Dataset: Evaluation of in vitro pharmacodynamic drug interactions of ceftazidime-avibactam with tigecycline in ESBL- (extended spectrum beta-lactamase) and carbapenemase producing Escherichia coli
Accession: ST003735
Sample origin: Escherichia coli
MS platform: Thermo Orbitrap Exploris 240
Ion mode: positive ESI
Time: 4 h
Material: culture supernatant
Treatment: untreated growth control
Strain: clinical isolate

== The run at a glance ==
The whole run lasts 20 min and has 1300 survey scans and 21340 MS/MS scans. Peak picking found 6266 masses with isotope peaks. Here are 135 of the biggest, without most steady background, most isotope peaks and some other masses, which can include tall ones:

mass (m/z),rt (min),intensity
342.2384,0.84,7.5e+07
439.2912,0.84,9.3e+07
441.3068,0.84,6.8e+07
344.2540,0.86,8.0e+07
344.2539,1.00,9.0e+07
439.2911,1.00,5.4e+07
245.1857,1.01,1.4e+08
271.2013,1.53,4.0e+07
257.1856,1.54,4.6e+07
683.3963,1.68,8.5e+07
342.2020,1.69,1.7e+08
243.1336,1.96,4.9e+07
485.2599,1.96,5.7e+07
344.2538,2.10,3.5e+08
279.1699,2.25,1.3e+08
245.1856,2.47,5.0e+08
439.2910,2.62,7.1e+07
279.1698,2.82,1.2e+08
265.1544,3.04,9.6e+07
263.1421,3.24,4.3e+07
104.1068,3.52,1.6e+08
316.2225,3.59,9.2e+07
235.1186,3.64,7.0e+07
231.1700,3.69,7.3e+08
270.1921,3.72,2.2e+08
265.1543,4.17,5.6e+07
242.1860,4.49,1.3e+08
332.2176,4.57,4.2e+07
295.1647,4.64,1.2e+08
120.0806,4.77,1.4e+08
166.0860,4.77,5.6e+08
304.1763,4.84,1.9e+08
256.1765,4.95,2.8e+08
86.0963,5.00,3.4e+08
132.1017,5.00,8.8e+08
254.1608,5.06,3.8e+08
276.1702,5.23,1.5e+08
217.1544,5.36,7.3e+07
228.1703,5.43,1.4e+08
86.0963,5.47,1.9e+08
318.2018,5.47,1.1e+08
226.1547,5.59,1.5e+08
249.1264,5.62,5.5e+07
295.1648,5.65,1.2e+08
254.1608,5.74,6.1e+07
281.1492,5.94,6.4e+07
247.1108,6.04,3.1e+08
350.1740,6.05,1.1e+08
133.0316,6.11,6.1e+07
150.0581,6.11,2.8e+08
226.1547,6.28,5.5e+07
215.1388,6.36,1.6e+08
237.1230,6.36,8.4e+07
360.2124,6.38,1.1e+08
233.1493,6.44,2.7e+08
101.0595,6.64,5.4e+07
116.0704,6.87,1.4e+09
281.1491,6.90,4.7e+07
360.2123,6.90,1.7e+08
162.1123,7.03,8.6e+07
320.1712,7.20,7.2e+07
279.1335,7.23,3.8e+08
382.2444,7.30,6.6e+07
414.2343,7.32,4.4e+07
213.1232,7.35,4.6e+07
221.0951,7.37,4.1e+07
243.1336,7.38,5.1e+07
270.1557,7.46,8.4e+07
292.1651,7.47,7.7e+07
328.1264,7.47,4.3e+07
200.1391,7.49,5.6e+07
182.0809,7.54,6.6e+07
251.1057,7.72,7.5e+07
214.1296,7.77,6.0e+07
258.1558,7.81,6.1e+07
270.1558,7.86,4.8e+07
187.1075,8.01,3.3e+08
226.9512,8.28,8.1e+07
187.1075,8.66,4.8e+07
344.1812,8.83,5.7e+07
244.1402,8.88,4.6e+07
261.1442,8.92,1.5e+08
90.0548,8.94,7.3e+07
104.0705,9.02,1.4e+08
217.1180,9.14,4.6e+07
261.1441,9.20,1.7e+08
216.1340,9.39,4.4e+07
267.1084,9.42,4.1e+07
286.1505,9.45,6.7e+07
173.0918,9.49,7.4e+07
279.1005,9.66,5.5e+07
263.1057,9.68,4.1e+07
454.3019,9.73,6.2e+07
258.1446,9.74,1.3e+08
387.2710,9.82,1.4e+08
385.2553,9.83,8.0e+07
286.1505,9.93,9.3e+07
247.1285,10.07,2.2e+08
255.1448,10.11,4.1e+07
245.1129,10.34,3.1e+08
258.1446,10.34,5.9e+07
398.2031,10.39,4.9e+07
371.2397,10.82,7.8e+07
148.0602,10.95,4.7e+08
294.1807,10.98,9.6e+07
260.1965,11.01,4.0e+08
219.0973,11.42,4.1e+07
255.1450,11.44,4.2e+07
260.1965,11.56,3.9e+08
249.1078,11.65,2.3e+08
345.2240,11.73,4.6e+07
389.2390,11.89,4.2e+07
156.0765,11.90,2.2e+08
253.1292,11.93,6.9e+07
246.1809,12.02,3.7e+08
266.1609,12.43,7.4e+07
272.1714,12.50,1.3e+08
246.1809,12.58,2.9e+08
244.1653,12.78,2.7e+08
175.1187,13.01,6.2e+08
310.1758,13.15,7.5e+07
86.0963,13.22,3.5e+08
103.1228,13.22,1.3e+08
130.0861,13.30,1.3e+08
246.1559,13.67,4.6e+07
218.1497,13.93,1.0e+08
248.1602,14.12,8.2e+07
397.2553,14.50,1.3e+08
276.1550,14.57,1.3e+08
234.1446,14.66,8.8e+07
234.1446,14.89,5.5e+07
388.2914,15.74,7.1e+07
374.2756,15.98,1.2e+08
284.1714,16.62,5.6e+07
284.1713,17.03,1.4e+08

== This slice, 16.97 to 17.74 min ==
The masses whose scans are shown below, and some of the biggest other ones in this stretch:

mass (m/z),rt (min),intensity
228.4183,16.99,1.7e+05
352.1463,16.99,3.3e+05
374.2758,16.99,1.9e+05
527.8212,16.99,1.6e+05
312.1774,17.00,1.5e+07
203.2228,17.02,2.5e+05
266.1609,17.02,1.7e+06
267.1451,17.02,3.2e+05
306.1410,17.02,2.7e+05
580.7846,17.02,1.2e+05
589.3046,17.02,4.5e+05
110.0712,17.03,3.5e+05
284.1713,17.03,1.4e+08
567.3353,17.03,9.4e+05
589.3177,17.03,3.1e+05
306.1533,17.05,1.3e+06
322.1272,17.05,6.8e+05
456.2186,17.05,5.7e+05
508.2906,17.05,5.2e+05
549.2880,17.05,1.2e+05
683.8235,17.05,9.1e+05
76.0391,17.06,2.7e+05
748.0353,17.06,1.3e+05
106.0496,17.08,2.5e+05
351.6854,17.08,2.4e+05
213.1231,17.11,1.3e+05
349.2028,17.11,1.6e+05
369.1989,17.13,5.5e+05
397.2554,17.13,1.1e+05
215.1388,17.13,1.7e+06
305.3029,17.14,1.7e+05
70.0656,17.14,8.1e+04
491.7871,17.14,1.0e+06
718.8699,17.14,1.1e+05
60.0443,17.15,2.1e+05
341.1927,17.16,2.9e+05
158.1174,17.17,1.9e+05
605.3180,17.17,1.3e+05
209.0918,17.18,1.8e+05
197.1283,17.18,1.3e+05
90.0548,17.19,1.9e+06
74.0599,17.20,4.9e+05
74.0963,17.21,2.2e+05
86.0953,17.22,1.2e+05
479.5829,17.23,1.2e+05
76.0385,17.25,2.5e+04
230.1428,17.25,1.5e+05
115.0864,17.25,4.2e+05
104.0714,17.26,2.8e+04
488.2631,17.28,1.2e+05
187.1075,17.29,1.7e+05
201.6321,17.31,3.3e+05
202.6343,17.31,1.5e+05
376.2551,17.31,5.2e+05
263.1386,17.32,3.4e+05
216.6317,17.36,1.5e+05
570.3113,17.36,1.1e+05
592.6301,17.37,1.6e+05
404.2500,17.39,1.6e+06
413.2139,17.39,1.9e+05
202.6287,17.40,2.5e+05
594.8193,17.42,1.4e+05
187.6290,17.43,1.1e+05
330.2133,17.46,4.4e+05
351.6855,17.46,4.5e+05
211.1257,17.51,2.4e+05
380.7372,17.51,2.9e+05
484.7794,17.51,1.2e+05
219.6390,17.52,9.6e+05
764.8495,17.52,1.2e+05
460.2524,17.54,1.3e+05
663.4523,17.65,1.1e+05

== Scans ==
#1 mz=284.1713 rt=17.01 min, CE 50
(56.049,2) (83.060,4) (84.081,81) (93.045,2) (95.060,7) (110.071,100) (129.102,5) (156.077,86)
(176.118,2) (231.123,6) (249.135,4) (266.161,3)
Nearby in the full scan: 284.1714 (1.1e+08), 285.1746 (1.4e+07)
Likely lysylhistidine, NCCCCC(N)C(=O)NC(Cc1cnc[nH]1)C(=O)O or a close isomer (C12H21N5O3, [M+H]+). Likely class: Carboxylic acids and derivatives.
Fragment ions: 231.123 C12H15N4O+ (loss of 2 H2O + NH3) | 156.077 C6H10N3O2+ | 129.102 C6H13N2O+ | 110.071 C5H8N3+ | 95.060 C5H7N2+ | 84.081 C5H10N+

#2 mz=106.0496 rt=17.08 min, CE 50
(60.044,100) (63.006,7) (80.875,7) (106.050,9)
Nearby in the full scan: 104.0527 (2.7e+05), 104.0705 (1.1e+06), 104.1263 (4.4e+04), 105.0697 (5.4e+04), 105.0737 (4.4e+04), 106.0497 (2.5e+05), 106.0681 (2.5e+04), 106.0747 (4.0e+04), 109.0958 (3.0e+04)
Likely formula C3H7NO3 ([M+H]+, ion C3H8NO3+). Likely class: Carboxylic acids and derivatives.
Structure candidates for C3H7NO3 [M+H]+, most likely first: SERINE, NC(CO)C(=O)O, p=24% | something else, p=76%
Fragment ions: 106.050 C3H8NO3+ (precursor) | 60.044 C2H6NO+ (loss of CH2O2)

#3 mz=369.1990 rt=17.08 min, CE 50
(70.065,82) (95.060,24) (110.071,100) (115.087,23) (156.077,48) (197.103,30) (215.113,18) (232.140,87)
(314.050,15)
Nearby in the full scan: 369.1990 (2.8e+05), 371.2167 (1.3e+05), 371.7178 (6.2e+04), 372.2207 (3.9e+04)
Likely formula C14H24N8O4 ([M+H]+, ion C14H25N8O4+). Likely class: Polypeptides.
Structure candidates for C14H24N8O4 [M+H]+, most likely first: NCC(=O)NC(CCCN=C(N)N)C(=O)NC(Cc1cnc[nH]1)C(=O)O, p=14% | NC(N)=NCCCC(N)C(=O)NCC(=O)NC(Cc1cnc[nH]1)C(=O)O, p=9% | something else, p=77%
Fragment ions: 232.140 C8H18N5O3+ | 215.113 C8H15N4O3+ | 197.103 C8H13N4O2+ | 156.077 C6H10N3O2+ | 115.087 C5H11N2O+ | 110.071 C5H8N3+ | 95.060 C5H7N2+ | 70.065 C4H8N+

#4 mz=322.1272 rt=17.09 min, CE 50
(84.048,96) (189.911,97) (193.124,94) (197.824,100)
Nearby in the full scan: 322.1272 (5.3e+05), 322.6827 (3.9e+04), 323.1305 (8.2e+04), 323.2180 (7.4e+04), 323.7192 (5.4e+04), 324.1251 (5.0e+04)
Elutes with scan 1, and the two masses fit one molecule, C12H21N5O3, as [M+H]+ there and [M+K]+ here. So this ion is probably C12H21KN5O3+.

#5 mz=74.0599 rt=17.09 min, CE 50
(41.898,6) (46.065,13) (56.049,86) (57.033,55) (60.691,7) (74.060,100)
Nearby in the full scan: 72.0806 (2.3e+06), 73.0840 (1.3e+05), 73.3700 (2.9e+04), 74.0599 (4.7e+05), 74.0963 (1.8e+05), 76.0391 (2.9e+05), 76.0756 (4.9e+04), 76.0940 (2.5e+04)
Likely formula C3H7NO ([M+H]+, ion C3H8NO+).
Structure candidates for C3H7NO [M+H]+, most likely first: Aminoacetone, CC(=O)CN, p=39% | Propanamide, CCC(N)=O, p=9% | 2-aminoprop-2-en-1-ol, C=C(N)CO, p=3% | something else, p=49%
Fragment ions: 74.060 C3H8NO+ (precursor) | 57.033 C3H5O+ (loss of NH3) | 56.049 C3H6N+ (loss of H2O) | 46.065 C2H8N+ (loss of CO)

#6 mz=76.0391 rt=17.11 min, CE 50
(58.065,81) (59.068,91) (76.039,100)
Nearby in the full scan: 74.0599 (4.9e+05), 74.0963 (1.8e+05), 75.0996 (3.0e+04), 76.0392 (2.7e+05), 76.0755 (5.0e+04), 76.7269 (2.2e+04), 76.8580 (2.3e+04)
Ion formula probably C2H6NO2+. Much of the strong signal is not assigned to this ion.

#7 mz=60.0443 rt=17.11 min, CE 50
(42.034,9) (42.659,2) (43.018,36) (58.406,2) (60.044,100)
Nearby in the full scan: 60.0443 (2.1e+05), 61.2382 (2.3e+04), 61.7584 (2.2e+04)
[M+H]+ of C2H5NO; a weak lead is Acetamide, CC(N)=O or something close to it. Likely class: Carboximidic acids and derivatives.
Structure candidates for C2H5NO [M+H]+, most likely first: Acetamide, CC(N)=O, p=48% | something else, p=52%
Fragment ions: 60.044 C2H6NO+ (precursor) | 43.018 C2H3O+ (loss of NH3) | 42.034 C2H4N+ (loss of H2O)

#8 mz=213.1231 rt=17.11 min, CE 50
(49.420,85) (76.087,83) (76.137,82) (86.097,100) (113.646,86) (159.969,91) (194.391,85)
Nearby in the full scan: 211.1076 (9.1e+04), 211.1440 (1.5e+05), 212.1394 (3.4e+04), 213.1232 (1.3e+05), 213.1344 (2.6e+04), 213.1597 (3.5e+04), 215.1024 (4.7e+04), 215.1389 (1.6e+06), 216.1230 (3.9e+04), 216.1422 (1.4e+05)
Ion formula probably C10H17N2O3+. Much of the strong signal is not assigned to this ion.

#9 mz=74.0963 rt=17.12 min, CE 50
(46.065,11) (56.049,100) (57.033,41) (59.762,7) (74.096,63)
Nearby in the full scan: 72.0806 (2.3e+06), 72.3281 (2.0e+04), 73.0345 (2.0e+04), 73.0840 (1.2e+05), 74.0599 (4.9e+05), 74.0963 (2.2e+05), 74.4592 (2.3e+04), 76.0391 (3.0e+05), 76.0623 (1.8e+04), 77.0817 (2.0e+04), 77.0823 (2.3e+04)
Ion formula probably C4H12N+. The spectrum may be mixed.

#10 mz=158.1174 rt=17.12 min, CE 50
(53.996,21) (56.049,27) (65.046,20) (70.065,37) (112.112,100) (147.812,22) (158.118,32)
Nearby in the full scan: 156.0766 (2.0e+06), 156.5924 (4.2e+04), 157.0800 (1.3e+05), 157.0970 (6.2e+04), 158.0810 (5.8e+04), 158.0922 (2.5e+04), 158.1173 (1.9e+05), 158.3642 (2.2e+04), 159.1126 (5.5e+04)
Likely formula C8H15NO2 ([M+H]+, ion C8H16NO2+).
Structure candidates for C8H15NO2 [M+H]+, most likely first: 2-(ethenylamino)-4-methylpentanoic acid, C=CNC(CC(C)C)C(=O)O, p=18% | 2-methyl-4-(2-methylpropyl)-1,3-oxazolidin-5-one, CC(C)CC1NC(C)OC1=O, p=9% | 2-(pentylideneamino)propanoic acid, CCCCC=NC(C)C(=O)O, p=6% | C=CNC(C(=O)O)C(C)CC (in silico), p=5% | something else, p=62%
Fragment ions: 158.118 C8H16NO2+ (precursor) | 112.112 C7H14N+ (loss of CH2O2) | 70.065 C4H8N+ (loss of C4H8O2) | 56.049 C3H6N+

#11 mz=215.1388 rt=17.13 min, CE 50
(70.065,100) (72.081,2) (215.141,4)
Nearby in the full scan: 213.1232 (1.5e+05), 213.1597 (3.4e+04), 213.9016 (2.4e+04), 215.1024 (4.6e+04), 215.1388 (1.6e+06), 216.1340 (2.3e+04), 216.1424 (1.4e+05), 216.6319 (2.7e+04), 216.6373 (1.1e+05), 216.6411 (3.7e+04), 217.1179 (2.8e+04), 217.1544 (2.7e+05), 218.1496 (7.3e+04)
Likely H-Pro-Val-OH, CC(C)C(NC(=O)C1CCCN1)C(=O)O or a close isomer (C10H18N2O3, [M+H]+). Likely class: Carboxylic acids and derivatives.
Fragment ions: 215.141 C10H19N2O3+ (precursor) | 70.065 C4H8N+

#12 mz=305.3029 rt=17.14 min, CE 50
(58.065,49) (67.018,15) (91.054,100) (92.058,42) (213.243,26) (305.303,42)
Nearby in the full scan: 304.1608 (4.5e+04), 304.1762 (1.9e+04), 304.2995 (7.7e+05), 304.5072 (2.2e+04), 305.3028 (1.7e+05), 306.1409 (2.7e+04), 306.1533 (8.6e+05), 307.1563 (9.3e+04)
The ion is C21H38N+. Likely class: Benzene and substituted derivatives. What was isolated is the M+1 isotope of that ion.

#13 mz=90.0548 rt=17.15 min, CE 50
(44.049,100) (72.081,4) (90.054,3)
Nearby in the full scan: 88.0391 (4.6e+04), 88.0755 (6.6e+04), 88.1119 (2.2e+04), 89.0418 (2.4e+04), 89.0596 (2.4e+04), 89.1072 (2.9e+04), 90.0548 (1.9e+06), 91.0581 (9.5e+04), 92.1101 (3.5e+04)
[M+H]+ of C3H7NO2; best candidate, uncertain: Alanine, CC(N)C(=O)O. Likely class: Carboxylic acids and derivatives.
Structure candidates for C3H7NO2 [M+H]+, most likely first: Alanine, CC(N)C(=O)O, p=51% | Sarcosine, CNCC(=O)O, p=13% | something else, p=36%
Fragment ions: 90.054 C3H8NO2+ (precursor) | 44.049 C2H6N+ (loss of CH2O2)

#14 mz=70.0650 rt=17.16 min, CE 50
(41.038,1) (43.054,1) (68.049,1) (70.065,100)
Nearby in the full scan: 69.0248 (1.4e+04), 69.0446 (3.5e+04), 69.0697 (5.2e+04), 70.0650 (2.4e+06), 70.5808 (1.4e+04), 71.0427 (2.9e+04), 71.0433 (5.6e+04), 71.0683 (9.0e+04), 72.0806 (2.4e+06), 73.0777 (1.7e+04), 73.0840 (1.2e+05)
Appears at about the same time as scan 3, which has this ion among its fragments, so it may be a piece formed before the scan. Without that clue: The ion is C4H8N+. Possibly formed in the source.
Fragment ions: 70.065 C4H8N+ (precursor) | 43.054 C3H7+ (loss of HCN) | 41.038 C3H5+ (loss of CH3N)

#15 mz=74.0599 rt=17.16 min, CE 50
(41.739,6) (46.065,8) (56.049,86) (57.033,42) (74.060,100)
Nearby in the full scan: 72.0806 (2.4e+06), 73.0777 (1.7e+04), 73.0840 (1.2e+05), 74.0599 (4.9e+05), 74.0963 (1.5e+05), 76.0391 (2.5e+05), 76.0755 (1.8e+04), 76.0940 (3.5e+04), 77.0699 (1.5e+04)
Likely formula C3H7NO ([M+H]+, ion C3H8NO+).
Structure candidates for C3H7NO [M+H]+, most likely first: Aminoacetone, CC(=O)CN, p=39% | Propanamide, CCC(N)=O, p=9% | 2-aminoprop-2-en-1-ol, C=C(N)CO, p=3% | something else, p=49%
Fragment ions: 74.060 C3H8NO+ (precursor) | 57.033 C3H5O+ (loss of NH3) | 56.049 C3H6N+ (loss of H2O) | 46.065 C2H8N+ (loss of CO)

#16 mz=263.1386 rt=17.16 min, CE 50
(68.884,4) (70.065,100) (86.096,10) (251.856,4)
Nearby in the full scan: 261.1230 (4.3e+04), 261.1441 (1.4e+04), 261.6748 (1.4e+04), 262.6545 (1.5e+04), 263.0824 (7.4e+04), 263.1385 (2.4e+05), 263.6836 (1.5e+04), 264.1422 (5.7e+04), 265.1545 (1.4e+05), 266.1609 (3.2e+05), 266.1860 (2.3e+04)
Ion formula probably C14H19N2O3+. Likely class: Carboxylic acids and derivatives.
Structure candidates for C14H18N2O3 [M+H]+, most likely first: Prolylyphenylalanine, O=C(O)C(Cc1ccccc1)NC(=O)C1CCCN1, p=29% | something else, p=71%
Fragment ions: 86.096 C5H12N+ | 70.065 C4H8N+

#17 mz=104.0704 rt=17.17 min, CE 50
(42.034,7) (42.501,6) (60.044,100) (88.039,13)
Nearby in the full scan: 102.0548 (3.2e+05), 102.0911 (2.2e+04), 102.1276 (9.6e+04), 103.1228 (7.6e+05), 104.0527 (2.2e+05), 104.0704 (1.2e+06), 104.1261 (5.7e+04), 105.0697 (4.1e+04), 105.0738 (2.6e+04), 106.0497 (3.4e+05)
The ion is C4H10NO2+.
Fragment ions: 88.039 C3H6NO2+ (loss of CH4) | 60.044 C2H6NO+ (loss of C2H4O) | 42.034 C2H4N+ (loss of C2H6O2)

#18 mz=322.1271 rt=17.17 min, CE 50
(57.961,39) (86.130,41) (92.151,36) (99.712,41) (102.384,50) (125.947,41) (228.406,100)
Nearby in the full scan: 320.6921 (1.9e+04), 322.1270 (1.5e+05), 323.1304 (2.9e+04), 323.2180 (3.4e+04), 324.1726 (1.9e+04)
Elutes with scan 1, and together they fit one molecule, C12H21N5O3, as [M+H]+ there and [M+K]+ here. The ion is then C12H21KN5O3+.

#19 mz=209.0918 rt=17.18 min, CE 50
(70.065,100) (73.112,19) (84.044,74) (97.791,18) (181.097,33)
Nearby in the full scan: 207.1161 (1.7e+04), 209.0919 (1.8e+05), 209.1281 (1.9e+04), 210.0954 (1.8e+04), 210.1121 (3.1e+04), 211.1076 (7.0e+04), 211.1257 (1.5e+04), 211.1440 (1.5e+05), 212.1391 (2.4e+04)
The ion is C10H13N2O3+.
Structure candidates, most likely first: 1,7-diazatricyclo[7.3.0.03,7]dodecane-2,6,8-trione, O=C1C2CCC(=O)N2C(=O)C2CCCN12 as [M+H]+, p=21% | Cyclo(Pro-Glu), O=C(O)CCC1NC(=O)C2CCCN2C1=O as [M+H-H2O]+, p=10% | PyroGlu-Pro, O=C1CCC(C(=O)N2CCCC2C(=O)O)N1 as [M+H-H2O]+, p=6% | something else, p=63%
Fragment ions: 181.097 C9H13N2O2+ (loss of CO) | 84.044 C4H6NO+ | 70.065 C4H8N+

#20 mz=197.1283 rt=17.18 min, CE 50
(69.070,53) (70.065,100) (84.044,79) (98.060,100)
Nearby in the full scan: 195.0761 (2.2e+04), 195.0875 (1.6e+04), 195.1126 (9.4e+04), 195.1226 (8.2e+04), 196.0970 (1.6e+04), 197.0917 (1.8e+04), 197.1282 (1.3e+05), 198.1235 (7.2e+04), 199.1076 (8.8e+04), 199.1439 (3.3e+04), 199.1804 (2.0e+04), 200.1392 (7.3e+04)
Likely formula C10H16N2O2 ([M+H]+, ion C10H17N2O2+).
Fragment ions: 98.060 C5H8NO+ (loss of C5H9NO) | 84.044 C4H6NO+ | 70.065 C4H8N+ | 69.070 C5H9+

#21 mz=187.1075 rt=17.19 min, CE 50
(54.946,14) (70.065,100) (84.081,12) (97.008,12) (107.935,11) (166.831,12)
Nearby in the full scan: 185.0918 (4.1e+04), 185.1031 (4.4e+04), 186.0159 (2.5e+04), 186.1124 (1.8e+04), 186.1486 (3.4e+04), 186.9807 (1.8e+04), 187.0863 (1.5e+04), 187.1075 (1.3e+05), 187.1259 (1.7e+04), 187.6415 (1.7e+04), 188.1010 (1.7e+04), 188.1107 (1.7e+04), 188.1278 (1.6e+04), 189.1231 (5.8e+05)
Likely formula C8H14N2O3 ([M+H]+, ion C8H15N2O3+). Likely class: Carboxylic acids and derivatives.
Structure candidates for C8H14N2O3 [M+H]+, most likely first: Alanyl-proline, CC(N)C(=O)N1CCCC1C(=O)O, p=35% | Methyl prolylglycinate, COC(=O)CNC(=O)C1CCCN1, p=4% | something else, p=61%
Fragment ions: 84.081 C5H10N+ | 70.065 C4H8N+

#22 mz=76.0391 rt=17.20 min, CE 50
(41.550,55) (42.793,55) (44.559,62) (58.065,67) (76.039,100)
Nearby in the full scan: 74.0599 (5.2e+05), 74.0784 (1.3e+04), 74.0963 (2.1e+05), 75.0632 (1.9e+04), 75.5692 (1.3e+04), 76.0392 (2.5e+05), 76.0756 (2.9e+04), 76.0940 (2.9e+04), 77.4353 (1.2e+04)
Ion formula probably C2H6NO2+. A better scan would help confirm this. Much of the strong signal is not assigned to this ion.

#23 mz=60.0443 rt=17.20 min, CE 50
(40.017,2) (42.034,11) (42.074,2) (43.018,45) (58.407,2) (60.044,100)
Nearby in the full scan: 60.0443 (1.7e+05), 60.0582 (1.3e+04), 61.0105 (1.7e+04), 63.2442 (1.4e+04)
[M+H]+ of C2H5NO; a weak lead is Acetamide, CC(N)=O or something close to it. Likely class: Carboximidic acids and derivatives.
Structure candidates for C2H5NO [M+H]+, most likely first: Acetamide, CC(N)=O, p=48% | something else, p=52%
Fragment ions: 60.044 C2H6NO+ (precursor) | 43.018 C2H3O+ (loss of NH3) | 42.034 C2H4N+ (loss of H2O)

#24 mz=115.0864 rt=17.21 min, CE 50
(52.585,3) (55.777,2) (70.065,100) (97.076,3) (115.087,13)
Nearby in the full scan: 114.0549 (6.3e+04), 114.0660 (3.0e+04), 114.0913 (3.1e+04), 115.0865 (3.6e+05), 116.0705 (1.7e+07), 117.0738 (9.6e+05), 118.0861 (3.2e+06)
The ion is C5H11N2O+.
Structure candidates, most likely first: 3-aminopiperidin-2-one, NC1CCCNC1=O as [M+H]+, p=27% | Ornithine, NCCCC(N)C(=O)O as [M+H-H2O]+, p=27% | prolinamide, NC(=O)C1CCCN1 as [M+H]+, p=7% | something else, p=39%
Fragment ions: 115.087 C5H11N2O+ (precursor) | 70.065 C4H8N+ (loss of CH3NO)

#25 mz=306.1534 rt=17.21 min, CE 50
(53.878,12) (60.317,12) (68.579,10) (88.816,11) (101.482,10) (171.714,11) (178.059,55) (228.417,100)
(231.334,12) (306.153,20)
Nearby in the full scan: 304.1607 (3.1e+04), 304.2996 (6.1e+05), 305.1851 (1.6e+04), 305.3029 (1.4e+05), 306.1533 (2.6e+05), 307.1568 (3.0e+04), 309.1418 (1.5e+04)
This mass peaks at the same time as that of scan 1, and together they fit one molecule, C12H21N5O3, as [M+H]+ there and [M+Na]+ here. The ion is then C12H21N5NaO3+.

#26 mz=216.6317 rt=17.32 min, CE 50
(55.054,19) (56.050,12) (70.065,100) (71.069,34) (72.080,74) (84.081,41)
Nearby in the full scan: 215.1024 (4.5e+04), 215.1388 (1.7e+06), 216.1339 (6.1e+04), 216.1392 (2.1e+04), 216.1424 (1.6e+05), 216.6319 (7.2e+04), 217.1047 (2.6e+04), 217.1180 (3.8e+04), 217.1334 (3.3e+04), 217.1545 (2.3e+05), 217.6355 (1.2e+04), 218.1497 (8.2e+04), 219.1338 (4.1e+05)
No annotation. The spectrum may be mixed.

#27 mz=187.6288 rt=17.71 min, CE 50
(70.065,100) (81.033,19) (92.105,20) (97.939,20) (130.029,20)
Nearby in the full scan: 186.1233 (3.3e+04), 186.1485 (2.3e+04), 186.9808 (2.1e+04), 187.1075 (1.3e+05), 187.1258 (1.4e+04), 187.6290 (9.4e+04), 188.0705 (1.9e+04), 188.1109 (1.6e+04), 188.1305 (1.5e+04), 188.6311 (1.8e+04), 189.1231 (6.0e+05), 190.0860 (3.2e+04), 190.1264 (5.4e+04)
Unassigned.

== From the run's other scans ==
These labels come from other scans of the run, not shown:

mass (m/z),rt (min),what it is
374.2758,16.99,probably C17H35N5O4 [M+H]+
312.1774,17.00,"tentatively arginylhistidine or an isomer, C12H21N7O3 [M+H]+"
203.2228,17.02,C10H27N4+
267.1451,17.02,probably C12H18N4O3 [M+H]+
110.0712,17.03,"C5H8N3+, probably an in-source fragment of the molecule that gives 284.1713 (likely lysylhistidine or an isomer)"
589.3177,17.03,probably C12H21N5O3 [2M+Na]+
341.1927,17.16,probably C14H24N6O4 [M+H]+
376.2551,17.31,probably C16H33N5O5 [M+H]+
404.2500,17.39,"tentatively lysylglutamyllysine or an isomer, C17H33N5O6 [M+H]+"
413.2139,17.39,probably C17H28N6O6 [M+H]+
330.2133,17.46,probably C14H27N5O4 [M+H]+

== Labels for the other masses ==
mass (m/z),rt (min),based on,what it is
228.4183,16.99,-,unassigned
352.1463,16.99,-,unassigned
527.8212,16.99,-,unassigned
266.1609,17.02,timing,probably [M+H-H2O]+ of the molecule that gives 284.1713 (likely lysylhistidine or an isomer)
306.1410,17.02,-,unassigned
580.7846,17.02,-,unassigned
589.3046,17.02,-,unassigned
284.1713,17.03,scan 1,"likely lysylhistidine or an isomer, C12H21N5O3 [M+H]+"
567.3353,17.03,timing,probably [2M+H]+ of the molecule that gives 589.3177 (C12H21N5O3)
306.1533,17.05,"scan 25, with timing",probably [M+Na]+ of the molecule that gives 284.1713 (likely lysylhistidine or an isomer)
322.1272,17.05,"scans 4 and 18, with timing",probably [M+K]+ of the molecule that gives 284.1713 (likely lysylhistidine or an isomer)
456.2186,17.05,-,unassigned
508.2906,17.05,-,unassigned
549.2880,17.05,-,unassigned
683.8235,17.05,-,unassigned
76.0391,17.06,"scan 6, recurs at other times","tentatively C2H6NO2+ (the spectrum may be mixed) (perhaps background, or a peak's tail)"
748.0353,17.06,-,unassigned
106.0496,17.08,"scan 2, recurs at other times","probably C3H7NO3 [M+H]+ (perhaps background, or a peak's tail)"
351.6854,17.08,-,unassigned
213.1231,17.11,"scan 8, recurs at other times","tentatively C10H17N2O3+ (the spectrum may be mixed) (perhaps background, or a peak's tail)"
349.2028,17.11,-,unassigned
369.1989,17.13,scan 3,probably C14H24N8O4 [M+H]+
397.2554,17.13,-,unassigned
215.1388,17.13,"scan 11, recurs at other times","likely H-Pro-Val-OH or an isomer, C10H18N2O3 [M+H]+ (perhaps background, or a peak's tail)"
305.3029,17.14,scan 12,perhaps an isotope peak of C21H38N+
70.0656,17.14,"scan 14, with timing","C4H8N+, probably an in-source fragment of the molecule that gives 369.1989 (C14H24N8O4)"
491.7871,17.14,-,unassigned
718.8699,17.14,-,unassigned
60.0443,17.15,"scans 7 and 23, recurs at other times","tentatively Acetamide or an isomer, C2H5NO [M+H]+ (perhaps background, or a peak's tail)"
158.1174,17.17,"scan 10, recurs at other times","probably C8H15NO2 [M+H]+ (perhaps background, or a peak's tail)"
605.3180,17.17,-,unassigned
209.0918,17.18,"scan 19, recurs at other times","C10H13N2O3+ (perhaps background, or a peak's tail)"
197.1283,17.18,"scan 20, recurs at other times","probably C10H16N2O2 [M+H]+ (perhaps background, or a peak's tail)"
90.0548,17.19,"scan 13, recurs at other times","tentatively Alanine, C3H7NO2 [M+H]+ (perhaps background, or a peak's tail)"
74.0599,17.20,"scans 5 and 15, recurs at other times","probably C3H7NO [M+H]+ (perhaps background, or a peak's tail)"
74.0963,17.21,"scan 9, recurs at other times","tentatively C4H12N+ (the spectrum may be mixed) (perhaps background, or a peak's tail)"
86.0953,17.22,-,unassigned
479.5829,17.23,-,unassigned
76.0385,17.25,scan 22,tentatively C2H6NO2+ (the spectrum may be mixed)
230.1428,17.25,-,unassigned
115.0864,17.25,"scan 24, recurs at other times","C5H11N2O+ (perhaps background, or a peak's tail)"
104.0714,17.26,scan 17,C4H10NO2+
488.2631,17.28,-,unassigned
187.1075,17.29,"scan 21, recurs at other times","probably C8H14N2O3 [M+H]+ (perhaps background, or a peak's tail)"
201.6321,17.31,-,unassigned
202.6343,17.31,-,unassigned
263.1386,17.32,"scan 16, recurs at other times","tentatively C14H19N2O3+ (perhaps background, or a peak's tail)"
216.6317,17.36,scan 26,unassigned
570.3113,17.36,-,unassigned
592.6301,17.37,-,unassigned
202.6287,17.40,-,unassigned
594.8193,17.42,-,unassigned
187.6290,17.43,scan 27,unassigned
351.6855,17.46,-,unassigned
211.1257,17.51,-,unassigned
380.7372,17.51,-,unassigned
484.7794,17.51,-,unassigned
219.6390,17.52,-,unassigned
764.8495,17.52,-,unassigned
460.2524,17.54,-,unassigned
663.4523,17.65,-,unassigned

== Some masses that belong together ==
- At 17.03 min, 5 masses probably come from one molecule, likely lysylhistidine or an isomer (C12H21N5O3): 284.1713 [M+H]+, 306.1533 [M+Na]+, 322.1272 [M+K]+, 266.1609 [M+H-H2O]+ and 110.0712 fragment.
- At 17.03 min, 2 masses probably come from one molecule, C12H21N5O3: 589.3177 [2M+Na]+ and 567.3353 [2M+H]+.
- At 17.13 min, 2 masses probably come from one molecule, C14H24N8O4: 369.1989 [M+H]+ and 70.0656 fragment.